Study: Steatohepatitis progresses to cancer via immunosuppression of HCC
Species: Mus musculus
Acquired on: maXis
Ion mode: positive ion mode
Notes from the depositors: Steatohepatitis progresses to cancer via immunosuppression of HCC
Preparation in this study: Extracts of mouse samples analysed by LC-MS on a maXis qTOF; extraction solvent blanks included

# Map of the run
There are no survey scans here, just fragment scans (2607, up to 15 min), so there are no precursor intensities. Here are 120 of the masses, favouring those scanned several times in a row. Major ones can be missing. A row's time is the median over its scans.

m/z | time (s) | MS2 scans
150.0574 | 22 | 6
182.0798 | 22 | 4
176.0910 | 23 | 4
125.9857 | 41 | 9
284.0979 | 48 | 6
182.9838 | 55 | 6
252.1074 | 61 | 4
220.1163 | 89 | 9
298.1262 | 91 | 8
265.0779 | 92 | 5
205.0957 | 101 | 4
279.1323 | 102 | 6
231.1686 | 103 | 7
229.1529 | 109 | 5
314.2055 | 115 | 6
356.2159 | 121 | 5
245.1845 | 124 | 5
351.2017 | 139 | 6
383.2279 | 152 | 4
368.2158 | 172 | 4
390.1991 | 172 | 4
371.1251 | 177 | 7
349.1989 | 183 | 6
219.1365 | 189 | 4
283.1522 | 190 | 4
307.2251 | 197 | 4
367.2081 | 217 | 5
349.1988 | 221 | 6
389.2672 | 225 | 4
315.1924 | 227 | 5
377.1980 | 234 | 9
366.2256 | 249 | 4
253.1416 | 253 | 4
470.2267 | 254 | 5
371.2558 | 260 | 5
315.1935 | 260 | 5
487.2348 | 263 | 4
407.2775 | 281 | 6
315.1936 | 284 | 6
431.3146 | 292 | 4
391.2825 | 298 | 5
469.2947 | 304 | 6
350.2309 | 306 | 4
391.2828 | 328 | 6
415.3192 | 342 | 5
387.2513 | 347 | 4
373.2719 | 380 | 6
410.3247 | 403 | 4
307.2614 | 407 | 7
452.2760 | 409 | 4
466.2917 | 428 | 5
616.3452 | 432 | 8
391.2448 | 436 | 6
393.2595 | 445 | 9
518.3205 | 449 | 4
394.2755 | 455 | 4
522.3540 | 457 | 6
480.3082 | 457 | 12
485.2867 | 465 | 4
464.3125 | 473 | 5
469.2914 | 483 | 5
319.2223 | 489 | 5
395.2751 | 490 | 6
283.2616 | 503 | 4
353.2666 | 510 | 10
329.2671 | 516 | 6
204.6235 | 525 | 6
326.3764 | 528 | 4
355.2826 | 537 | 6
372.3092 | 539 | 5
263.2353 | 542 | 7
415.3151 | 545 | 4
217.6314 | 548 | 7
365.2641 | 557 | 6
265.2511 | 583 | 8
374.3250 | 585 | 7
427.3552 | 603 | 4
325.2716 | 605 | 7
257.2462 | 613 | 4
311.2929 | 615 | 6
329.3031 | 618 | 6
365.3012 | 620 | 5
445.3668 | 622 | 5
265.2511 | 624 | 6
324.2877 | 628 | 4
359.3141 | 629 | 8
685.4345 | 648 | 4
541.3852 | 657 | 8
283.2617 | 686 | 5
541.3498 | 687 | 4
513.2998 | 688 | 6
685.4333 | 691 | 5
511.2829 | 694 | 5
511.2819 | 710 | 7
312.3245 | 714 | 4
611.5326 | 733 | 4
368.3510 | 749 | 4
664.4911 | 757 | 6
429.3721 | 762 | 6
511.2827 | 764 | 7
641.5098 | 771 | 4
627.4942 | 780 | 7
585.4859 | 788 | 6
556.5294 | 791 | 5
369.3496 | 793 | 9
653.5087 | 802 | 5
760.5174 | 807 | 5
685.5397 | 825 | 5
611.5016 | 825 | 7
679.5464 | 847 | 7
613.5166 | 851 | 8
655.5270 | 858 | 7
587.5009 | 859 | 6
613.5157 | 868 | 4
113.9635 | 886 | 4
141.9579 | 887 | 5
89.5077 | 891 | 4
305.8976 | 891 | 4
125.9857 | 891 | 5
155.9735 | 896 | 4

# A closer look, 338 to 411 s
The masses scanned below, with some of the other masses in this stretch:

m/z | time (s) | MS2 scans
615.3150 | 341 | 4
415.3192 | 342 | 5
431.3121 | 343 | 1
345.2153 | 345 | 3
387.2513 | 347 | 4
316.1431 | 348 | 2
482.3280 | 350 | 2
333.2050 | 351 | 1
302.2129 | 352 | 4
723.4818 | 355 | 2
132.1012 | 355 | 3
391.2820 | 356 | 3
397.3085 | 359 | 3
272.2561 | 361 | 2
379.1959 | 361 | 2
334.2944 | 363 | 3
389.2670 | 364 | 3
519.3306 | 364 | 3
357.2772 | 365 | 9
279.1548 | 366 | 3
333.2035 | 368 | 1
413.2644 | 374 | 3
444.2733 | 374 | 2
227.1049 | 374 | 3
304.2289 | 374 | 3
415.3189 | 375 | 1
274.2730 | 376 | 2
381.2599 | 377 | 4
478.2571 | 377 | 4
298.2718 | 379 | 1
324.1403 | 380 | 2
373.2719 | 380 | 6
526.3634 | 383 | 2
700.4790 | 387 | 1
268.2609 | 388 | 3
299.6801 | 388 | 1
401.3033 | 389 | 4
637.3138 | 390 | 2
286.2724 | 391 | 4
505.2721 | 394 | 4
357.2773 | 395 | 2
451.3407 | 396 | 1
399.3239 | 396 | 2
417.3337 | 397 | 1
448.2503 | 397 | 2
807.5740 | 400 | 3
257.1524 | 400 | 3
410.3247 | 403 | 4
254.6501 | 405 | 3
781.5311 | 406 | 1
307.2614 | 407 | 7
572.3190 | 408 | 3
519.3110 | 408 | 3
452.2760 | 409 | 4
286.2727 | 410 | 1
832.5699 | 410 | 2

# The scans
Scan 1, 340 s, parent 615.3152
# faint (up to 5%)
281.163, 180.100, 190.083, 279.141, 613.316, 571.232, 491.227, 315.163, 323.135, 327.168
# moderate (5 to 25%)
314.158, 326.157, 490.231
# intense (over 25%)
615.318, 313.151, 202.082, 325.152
[M+Na]+ of C33H44N4O6; best candidate, uncertain: Urobilinogen, CCC1=C(C)C(Cc2[nH]c(Cc3[nH]c(CC4NC(=O)C(C)=C4CC)c(C)c3CCC(=O)O)c(CCC(=O)O)c2C)NC1=O. Confidence 0.54. Class: Tetrapyrroles and derivatives.
Ranked candidates for C33H44N4O6 [M+Na]+: Urobilinogen, CCC1=C(C)C(Cc2[nH]c(Cc3[nH]c(CC4NC(=O)C(C)=C4CC)c(C)c3CCC(=O)O)c(CCC(=O)O)c2C)NC1=O 54%; CCC1=C(C)C(Cc2[nH]c(Cc3[nH]c(CC4NC(=O)C(CC)=C4C)c(C)c3CCC(=O)O)c(CCC(=O)O)c2C)NC1=O 16%; something else 30%
Annotated peaks: 279.141 C11H20N4NaO3+

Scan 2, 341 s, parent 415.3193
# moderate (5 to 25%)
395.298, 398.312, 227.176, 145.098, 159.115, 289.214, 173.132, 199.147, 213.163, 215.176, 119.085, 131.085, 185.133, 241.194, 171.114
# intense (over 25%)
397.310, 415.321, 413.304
Composition C27H43O3+; not identified further.

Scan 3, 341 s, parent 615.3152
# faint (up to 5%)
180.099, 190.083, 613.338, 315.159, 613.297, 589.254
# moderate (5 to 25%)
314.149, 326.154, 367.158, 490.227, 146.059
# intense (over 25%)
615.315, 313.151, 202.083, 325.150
Likely Urobilinogen, CCC1=C(C)C(Cc2[nH]c(Cc3[nH]c(CC4NC(=O)C(C)=C4CC)c(C)c3CCC(=O)O)c(CCC(=O)O)c2C)NC1=O (C33H44N4O6, [M+Na]+). Confidence 0.71. Class: Tetrapyrroles and derivatives.
Ranked candidates for C33H44N4O6 [M+Na]+: Urobilinogen, CCC1=C(C)C(Cc2[nH]c(Cc3[nH]c(CC4NC(=O)C(C)=C4CC)c(C)c3CCC(=O)O)c(CCC(=O)O)c2C)NC1=O 71%; CCC1=C(C)C(Cc2[nH]c(Cc3[nH]c(CC4NC(=O)C(CC)=C4C)c(C)c3CCC(=O)O)c(CCC(=O)O)c2C)NC1=O 8%; something else 21%
Annotated peaks: 180.099 C8H15NNaO2+; 615.315 C33H44N4NaO6+ (precursor)

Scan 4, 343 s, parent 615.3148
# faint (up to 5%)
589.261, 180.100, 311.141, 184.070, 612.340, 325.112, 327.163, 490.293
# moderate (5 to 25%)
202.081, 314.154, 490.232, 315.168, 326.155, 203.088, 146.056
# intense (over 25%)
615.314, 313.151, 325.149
[M+Na]+ of C33H44N4O6; best candidate, uncertain: Urobilinogen, CCC1=C(C)C(Cc2[nH]c(Cc3[nH]c(CC4NC(=O)C(C)=C4CC)c(C)c3CCC(=O)O)c(CCC(=O)O)c2C)NC1=O. Confidence 0.54. Class: Tetrapyrroles and derivatives.
Ranked candidates for C33H44N4O6 [M+Na]+: Urobilinogen, CCC1=C(C)C(Cc2[nH]c(Cc3[nH]c(CC4NC(=O)C(C)=C4CC)c(C)c3CCC(=O)O)c(CCC(=O)O)c2C)NC1=O 54%; CCC1=C(C)C(Cc2[nH]c(Cc3[nH]c(CC4NC(=O)C(CC)=C4C)c(C)c3CCC(=O)O)c(CCC(=O)O)c2C)NC1=O 16%; something else 30%

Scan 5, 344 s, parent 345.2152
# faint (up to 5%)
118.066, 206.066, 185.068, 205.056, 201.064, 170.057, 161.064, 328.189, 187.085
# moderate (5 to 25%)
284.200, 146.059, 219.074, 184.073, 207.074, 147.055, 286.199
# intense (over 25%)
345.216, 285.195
Likely formula C20H28N2O3 ([M+H]+, ion C20H29N2O3+). Confidence 0.82.
Annotated peaks: 118.066 C8H8N+; 146.059 C9H8NO+; 147.055 C8H7N2O+; 187.085 C11H11N2O+; 201.064 C11H9N2O2+; 207.074 C10H11N2O3+; 219.074 C11H11N2O3+; 284.200 C19H26NO+ loss of CH3NO2; 285.195 C18H25N2O+ loss of C2H4O2; 328.189 C20H26NO3+ loss of NH3; 345.216 C20H29N2O3+ (precursor)

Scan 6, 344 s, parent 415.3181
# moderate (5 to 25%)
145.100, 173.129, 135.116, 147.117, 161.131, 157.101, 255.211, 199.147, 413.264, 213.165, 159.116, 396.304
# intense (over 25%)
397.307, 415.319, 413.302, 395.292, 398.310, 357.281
Composition C27H43O3+; not identified further. Confidence 0.99. Class: Steroids and steroid derivatives.
Annotated peaks: 135.116 C10H15+; 145.100 C11H13+; 147.117 C11H15+; 157.101 C12H13+; 159.116 C12H15+; 161.131 C12H17+; 199.147 C15H19+; 213.165 C16H21+; 255.211 C19H27+; 357.281 C24H37O2+ loss of C3H6O; 397.307 C27H41O2+ loss of H2O; 415.319 C27H43O3+ (precursor)

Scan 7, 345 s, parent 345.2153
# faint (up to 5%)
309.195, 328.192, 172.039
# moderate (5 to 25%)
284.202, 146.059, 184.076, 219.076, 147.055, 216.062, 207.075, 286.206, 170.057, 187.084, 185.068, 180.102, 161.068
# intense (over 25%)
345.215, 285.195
Best ion formula, uncertain: C20H29N2O3+. Confidence 0.59.
Annotated peaks: 146.059 C9H8NO+; 147.055 C8H7N2O+; 172.039 C10H6NO2+; 180.102 C10H14NO2+; 184.076 C12H10NO+; 207.075 C10H11N2O3+; 219.076 C11H11N2O3+; 284.202 C19H26NO+ loss of CH3NO2; 285.195 C18H25N2O+ loss of C2H4O2; 309.195 C20H25N2O+ loss of 2 H2O; 328.192 C20H26NO3+ loss of NH3; 345.215 C20H29N2O3+ (precursor)

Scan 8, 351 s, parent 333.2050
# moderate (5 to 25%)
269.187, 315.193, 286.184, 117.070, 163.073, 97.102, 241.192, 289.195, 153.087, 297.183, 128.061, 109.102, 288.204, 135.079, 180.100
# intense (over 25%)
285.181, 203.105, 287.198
Likely formula C20H28O4 ([M+H]+, ion C20H29O4+). Confidence 0.77.
Annotated peaks: 97.102 C7H13+; 109.102 C8H13+; 117.070 C9H9+; 135.079 C9H11O+; 203.105 C13H15O2+; 241.192 C18H25+ loss of C2H4O4; 269.187 C19H25O+ loss of CH2O2 + H2O; 287.198 C19H27O2+ loss of CH2O2; 297.183 C20H25O2+ loss of 2 H2O; 315.193 C20H27O3+ loss of H2O

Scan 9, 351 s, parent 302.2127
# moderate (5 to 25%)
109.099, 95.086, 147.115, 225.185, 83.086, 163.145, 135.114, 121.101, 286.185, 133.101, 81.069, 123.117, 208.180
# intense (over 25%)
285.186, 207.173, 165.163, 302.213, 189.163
Likely formula C16H31NO2S ([M+H]+, ion C16H32NO2S+). Confidence 0.70.
Annotated peaks: 81.069 C6H9+; 83.086 C6H11+; 95.086 C7H11+; 121.101 C9H13+; 123.117 C9H15+; 133.101 C10H13+; 147.115 C11H15+; 165.163 C12H21+; 189.163 C14H21+; 207.173 C14H23O+; 225.185 C14H25O2+ loss of C2H7NS; 285.186 C16H29O2S+ loss of NH3; 286.185 C15H28NO2S+ loss of CH4; 302.213 C16H32NO2S+ (precursor)

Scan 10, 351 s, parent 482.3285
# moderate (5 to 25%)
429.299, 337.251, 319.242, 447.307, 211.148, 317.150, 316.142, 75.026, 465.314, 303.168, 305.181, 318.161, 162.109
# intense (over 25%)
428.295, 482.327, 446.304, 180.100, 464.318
Tentatively CSCCNC(=O)CCC(C)C1CCC2C3C(O)CC4CC(O)CCC4(C)C3CC(O)C12C or a related isomer (C27H47NO4S, [M+H]+). Confidence 0.52. Class: Steroids and steroid derivatives. A better scan would help confirm this.
Ranked candidates for C27H47NO4S [M+H]+: CSCCNC(=O)CCC(C)C1CCC2C3C(O)CC4CC(O)CCC4(C)C3CC(O)C12C 37%; CSCCNC(=O)CCC(C)C1CCC2C3C(O)C(O)C4CC(O)CCC4(C)C3CCC12C 11%; something else 52%
Annotated peaks: 75.026 C3H7S+; 180.100 C10H14NO2+; 211.148 C16H19+; 337.251 C24H33O+; 428.295 C27H42NOS+ loss of 3 H2O; 446.304 C27H44NO2S+ loss of 2 H2O; 464.318 C27H46NO3S+ loss of H2O; 482.327 C27H48NO4S+ (precursor)

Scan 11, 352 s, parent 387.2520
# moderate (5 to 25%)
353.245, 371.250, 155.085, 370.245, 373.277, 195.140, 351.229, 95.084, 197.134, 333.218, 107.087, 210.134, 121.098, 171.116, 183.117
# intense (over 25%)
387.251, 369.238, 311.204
Best ion formula, uncertain: C24H35O4+. Confidence 0.59.
Ranked candidates for C24H34O4 [M+H]+: 12alpha-hydroxy-3-oxochola-4,6-dien-24-oate, CC(CCC(=O)O)C1CCC2C3C=CC4=CC(=O)CCC4(C)C3CC(O)C12C 15%; 3,12-Dioxo-5beta-chol-14-en-24-oic Acid, CC(CCC(=O)O)C1CC=C2C3CCC4CC(=O)CCC4(C)C3CC(=O)C21C 10%; 3,12-Dioxo-5beta-chol-8(14)-en-24-oic Acid, CC(CCC(=O)O)C1CCC2=C3CCC4CC(=O)CCC4(C)C3CC(=O)C21C 6%; something else 69%
Annotated peaks: 95.084 C7H11+; 107.087 C8H11+; 155.085 C12H11+; 171.116 C13H15+; 183.117 C14H15+; 333.218 C24H29O+ loss of 3 H2O; 351.229 C24H31O2+ loss of 2 H2O; 369.238 C24H33O3+ loss of H2O; 387.251 C24H35O4+ (precursor)

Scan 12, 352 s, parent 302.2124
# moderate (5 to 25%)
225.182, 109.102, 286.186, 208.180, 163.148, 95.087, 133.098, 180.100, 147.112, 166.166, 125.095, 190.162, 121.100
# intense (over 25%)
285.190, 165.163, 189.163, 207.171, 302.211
Composition C16H32NO2S+; not identified further. Confidence 0.97.
Annotated peaks: 95.087 C7H11+; 109.102 C8H13+; 121.100 C9H13+; 125.095 C8H13O+; 163.148 C12H19+; 165.163 C12H21+; 189.163 C14H21+; 190.162 C10H24NS+; 285.190 C16H29O2S+ loss of NH3; 302.211 C16H32NO2S+ (precursor)

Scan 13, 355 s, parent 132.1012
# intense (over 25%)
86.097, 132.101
Tentatively Leucine, CC(C)CC(N)C(=O)O or a related isomer (C6H13NO2, [M+H]+). Confidence 0.64. Class: Carboxylic acids and derivatives.
Annotated peaks: 86.097 C5H12N+ loss of CH2O2; 132.101 C6H14NO2+ (precursor)

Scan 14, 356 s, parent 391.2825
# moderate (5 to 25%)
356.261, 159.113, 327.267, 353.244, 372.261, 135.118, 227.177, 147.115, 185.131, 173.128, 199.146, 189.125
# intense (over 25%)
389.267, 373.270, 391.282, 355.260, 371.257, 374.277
Composition C24H39O4+; not identified further. Confidence 1.00. Class: Steroids and steroid derivatives.
Annotated peaks: 135.118 C10H15+; 147.115 C11H15+; 185.131 C14H17+; 189.125 C13H17O+; 199.146 C15H19+; 227.177 C17H23+; 327.267 C23H35O+ loss of CH2O2 + H2O; 355.260 C24H35O2+ loss of 2 H2O; 373.270 C24H37O3+ loss of H2O; 391.282 C24H39O4+ (precursor)

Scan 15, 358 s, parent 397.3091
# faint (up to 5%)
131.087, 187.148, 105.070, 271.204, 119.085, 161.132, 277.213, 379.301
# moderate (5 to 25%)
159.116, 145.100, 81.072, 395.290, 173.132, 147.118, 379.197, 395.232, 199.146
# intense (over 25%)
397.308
[M+H-H2O]+ of C27H42O3; best candidate, uncertain: CC(CCCC(C)C1CCC2C3=CC=C4CC(O)CCC4(C)C3CCC21C)C(=O)O. Confidence 0.56. Class: Steroids and steroid derivatives.
Ranked candidates: CC(CCCC(C)C1CCC2C3=CC=C4CC(O)CCC4(C)C3CCC21C)C(=O)O as [M+H-H2O]+ 56%; 3beta,7alpha-Dihydroxy-5-cholestenoate, CC(CCCC(C)C1CCC2C3C(O)C=C4CC(O)CCC4(C)C3CCC12C)C(=O)O as [M+H-2H2O]+ 10%; something else 34%
Annotated peaks: 105.070 C8H9+; 119.085 C9H11+; 131.087 C10H11+; 145.100 C11H13+; 147.118 C11H15+; 159.116 C12H15+; 161.132 C12H17+; 173.132 C13H17+; 187.148 C14H19+; 199.146 C15H19+; 271.204 C19H27O+; 277.213 C18H29O2+; 379.301 C27H39O+ loss of H2O; 397.308 C27H41O2+ (precursor)

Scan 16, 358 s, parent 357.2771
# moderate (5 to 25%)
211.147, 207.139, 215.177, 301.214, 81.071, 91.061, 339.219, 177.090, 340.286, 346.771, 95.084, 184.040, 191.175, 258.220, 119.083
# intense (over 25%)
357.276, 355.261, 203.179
Best ion formula, uncertain: C24H37O2+.

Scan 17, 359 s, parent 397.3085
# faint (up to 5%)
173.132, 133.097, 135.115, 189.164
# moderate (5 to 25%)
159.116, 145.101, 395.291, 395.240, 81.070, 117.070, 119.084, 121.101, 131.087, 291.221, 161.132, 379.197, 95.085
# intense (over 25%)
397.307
Best ion formula, uncertain: C27H41O2+. Confidence 0.58.
Annotated peaks: 81.070 C6H9+; 95.085 C7H11+; 117.070 C9H9+; 119.084 C9H11+; 121.101 C9H13+; 135.115 C10H15+; 145.101 C11H13+; 159.116 C12H15+; 161.132 C12H17+; 173.132 C13H17+; 189.164 C14H21+; 397.307 C27H41O2+ (precursor)

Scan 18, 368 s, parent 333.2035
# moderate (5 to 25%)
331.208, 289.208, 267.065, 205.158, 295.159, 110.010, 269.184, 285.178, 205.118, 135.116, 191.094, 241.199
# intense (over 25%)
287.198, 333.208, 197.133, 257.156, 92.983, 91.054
Likely formula C20H28O4 ([M+H]+, ion C20H29O4+).

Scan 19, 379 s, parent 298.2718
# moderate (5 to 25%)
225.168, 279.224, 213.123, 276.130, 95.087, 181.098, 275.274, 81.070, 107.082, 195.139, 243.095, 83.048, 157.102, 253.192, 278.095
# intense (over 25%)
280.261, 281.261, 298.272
Composition C18H36NO2+; not identified further. Confidence 0.99.
Annotated peaks: 81.070 C6H9+; 83.048 C5H7O+; 95.087 C7H11+; 280.261 C18H34NO+ loss of H2O; 298.272 C18H36NO2+ (precursor)

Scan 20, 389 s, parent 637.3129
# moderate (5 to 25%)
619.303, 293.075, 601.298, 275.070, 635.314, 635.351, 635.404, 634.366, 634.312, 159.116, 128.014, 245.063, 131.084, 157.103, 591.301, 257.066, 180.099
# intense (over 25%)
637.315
Mass differences fit H2O to 619.303. Formula: undetermined. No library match.

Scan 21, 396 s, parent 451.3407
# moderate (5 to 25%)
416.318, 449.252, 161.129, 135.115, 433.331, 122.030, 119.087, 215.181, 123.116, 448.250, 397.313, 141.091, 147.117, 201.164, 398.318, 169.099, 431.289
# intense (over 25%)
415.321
Composition C27H47O5+; not identified further. Confidence 0.96. Class: Steroids and steroid derivatives.
Annotated peaks: 119.087 C9H11+; 123.116 C9H15+; 135.115 C10H15+; 141.091 C8H13O2+; 147.117 C11H15+; 201.164 C15H21+; 215.181 C16H23+; 415.321 C27H43O3+ loss of 2 H2O; 433.331 C27H45O4+ loss of H2O

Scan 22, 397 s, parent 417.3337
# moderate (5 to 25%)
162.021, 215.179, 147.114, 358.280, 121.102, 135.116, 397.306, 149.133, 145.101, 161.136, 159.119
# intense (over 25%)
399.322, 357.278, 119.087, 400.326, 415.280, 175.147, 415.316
Composition C27H45O3+; not identified further. Confidence 1.00. Class: Steroids and steroid derivatives.
Ranked candidates for C27H44O3 [M+H]+: Calcitriol, C=C1C(=CC=C2CCCC3(C)C2CCC3C(C)CCCC(C)(C)O)CC(O)CC1O 20%; Secalciferol, C=C1CCC(O)CC1=CC=C1CCCC2(C)C1CCC2C(C)CCC(O)C(C)(C)O 9%; Tacalcitol, C=C1C(=CC=C2CCCC3(C)C2CCC3C(C)CCC(O)C(C)C)CC(O)CC1O 5%; something else 66%
Annotated peaks: 121.102 C9H13+; 135.116 C10H15+; 145.101 C11H13+; 149.133 C11H17+; 175.147 C13H19+; 215.179 C16H23+; 357.278 C24H37O2+ loss of C3H8O; 399.322 C27H43O2+ loss of H2O

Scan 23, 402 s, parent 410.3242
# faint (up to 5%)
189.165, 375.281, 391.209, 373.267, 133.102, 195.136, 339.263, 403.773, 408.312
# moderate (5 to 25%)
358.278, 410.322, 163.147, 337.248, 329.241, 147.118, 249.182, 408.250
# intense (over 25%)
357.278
Composition C24H44NO4+; not identified further. Confidence 0.99. Class: Steroids and steroid derivatives.
Annotated peaks: 133.102 C10H13+; 163.147 C12H19+; 189.165 C14H21+; 195.136 C12H19O2+; 249.182 C16H25O2+; 357.278 C24H37O2+ loss of 2 H2O + NH3; 410.322 C24H44NO4+ (precursor)

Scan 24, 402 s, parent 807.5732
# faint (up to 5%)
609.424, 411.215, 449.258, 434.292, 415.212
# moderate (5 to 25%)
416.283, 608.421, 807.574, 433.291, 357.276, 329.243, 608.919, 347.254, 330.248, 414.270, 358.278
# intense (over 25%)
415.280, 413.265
Composition C48H80NaO8+; not identified further. Confidence 1.00. Class: Steroids and steroid derivatives.
Annotated peaks: 329.243 C20H34NaO2+; 807.574 C48H80NaO8+ (precursor)

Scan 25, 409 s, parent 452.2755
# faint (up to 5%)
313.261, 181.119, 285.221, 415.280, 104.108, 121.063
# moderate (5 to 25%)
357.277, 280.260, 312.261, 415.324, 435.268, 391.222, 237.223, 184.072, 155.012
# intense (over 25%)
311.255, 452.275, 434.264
Composition C21H43NO7P+; not identified further. Confidence 1.00. Class: Glycerophospholipids.
Annotated peaks: 104.108 C5H14NO+; 121.063 C8H9O+; 184.072 C5H15NO4P+; 237.223 C16H29O+; 285.221 C20H29O+; 311.255 C19H35O3+; 391.222 C19H36O6P+ loss of C2H7NO; 434.264 C21H41NO6P+ loss of H2O; 452.275 C21H43NO7P+ (precursor)

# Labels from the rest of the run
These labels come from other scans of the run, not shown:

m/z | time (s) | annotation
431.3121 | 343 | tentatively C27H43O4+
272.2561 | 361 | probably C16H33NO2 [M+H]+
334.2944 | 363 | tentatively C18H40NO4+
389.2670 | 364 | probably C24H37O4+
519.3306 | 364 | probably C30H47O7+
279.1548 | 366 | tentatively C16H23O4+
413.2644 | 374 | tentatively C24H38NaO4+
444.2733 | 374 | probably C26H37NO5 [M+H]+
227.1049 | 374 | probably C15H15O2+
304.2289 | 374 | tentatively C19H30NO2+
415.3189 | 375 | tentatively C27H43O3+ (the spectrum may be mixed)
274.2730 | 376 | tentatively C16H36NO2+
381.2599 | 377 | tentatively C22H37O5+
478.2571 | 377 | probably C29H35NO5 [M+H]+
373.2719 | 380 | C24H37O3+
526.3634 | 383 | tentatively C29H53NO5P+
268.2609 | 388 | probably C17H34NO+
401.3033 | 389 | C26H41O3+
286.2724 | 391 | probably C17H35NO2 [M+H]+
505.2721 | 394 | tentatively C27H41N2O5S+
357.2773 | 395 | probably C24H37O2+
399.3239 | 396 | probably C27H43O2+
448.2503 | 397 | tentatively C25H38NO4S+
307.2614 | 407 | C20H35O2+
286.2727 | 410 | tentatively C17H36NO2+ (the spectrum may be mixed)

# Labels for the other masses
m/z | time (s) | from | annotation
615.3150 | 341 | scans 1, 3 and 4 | likely Urobilinogen, C33H44N4O6 [M+Na]+
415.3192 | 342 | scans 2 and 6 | probably C27H43O3+
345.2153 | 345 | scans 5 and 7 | probably C20H28N2O3 [M+H]+
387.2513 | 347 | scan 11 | tentatively C24H35O4+
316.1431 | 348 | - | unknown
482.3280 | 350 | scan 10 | tentatively CSCCNC(=O)CCC(C)C1CCC2C3C(O)CC4CC(O)CCC4(C)C3CC(O)C12C or an isomer, C27H47NO4S [M+H]+
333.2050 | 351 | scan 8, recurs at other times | probably C20H28O4 [M+H]+ (perhaps background, or a peak's tail)
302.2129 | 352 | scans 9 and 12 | probably C16H31NO2S [M+H]+
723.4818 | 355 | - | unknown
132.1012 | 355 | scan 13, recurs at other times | tentatively Leucine or an isomer, C6H13NO2 [M+H]+ (perhaps background, or a peak's tail)
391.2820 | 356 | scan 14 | C24H39O4+
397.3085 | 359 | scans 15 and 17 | tentatively CC(CCCC(C)C1CCC2C3=CC=C4CC(O)CCC4(C)C3CCC21C)C(=O)O, C27H42O3 [M+H-H2O]+
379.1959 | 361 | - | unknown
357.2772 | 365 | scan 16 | tentatively C24H37O2+
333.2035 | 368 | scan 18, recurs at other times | probably C20H28O4 [M+H]+ (perhaps background, or a peak's tail)
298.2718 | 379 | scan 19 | C18H36NO2+
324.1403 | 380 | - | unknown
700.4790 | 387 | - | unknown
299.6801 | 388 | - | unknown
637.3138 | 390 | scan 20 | unknown
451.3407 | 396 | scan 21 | C27H47O5+
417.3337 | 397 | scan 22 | C27H45O3+
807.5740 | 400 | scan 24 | C48H80NaO8+
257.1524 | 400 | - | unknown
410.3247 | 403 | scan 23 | C24H44NO4+
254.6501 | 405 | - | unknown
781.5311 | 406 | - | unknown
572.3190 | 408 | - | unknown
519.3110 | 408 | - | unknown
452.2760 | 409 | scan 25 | C21H43NO7P+
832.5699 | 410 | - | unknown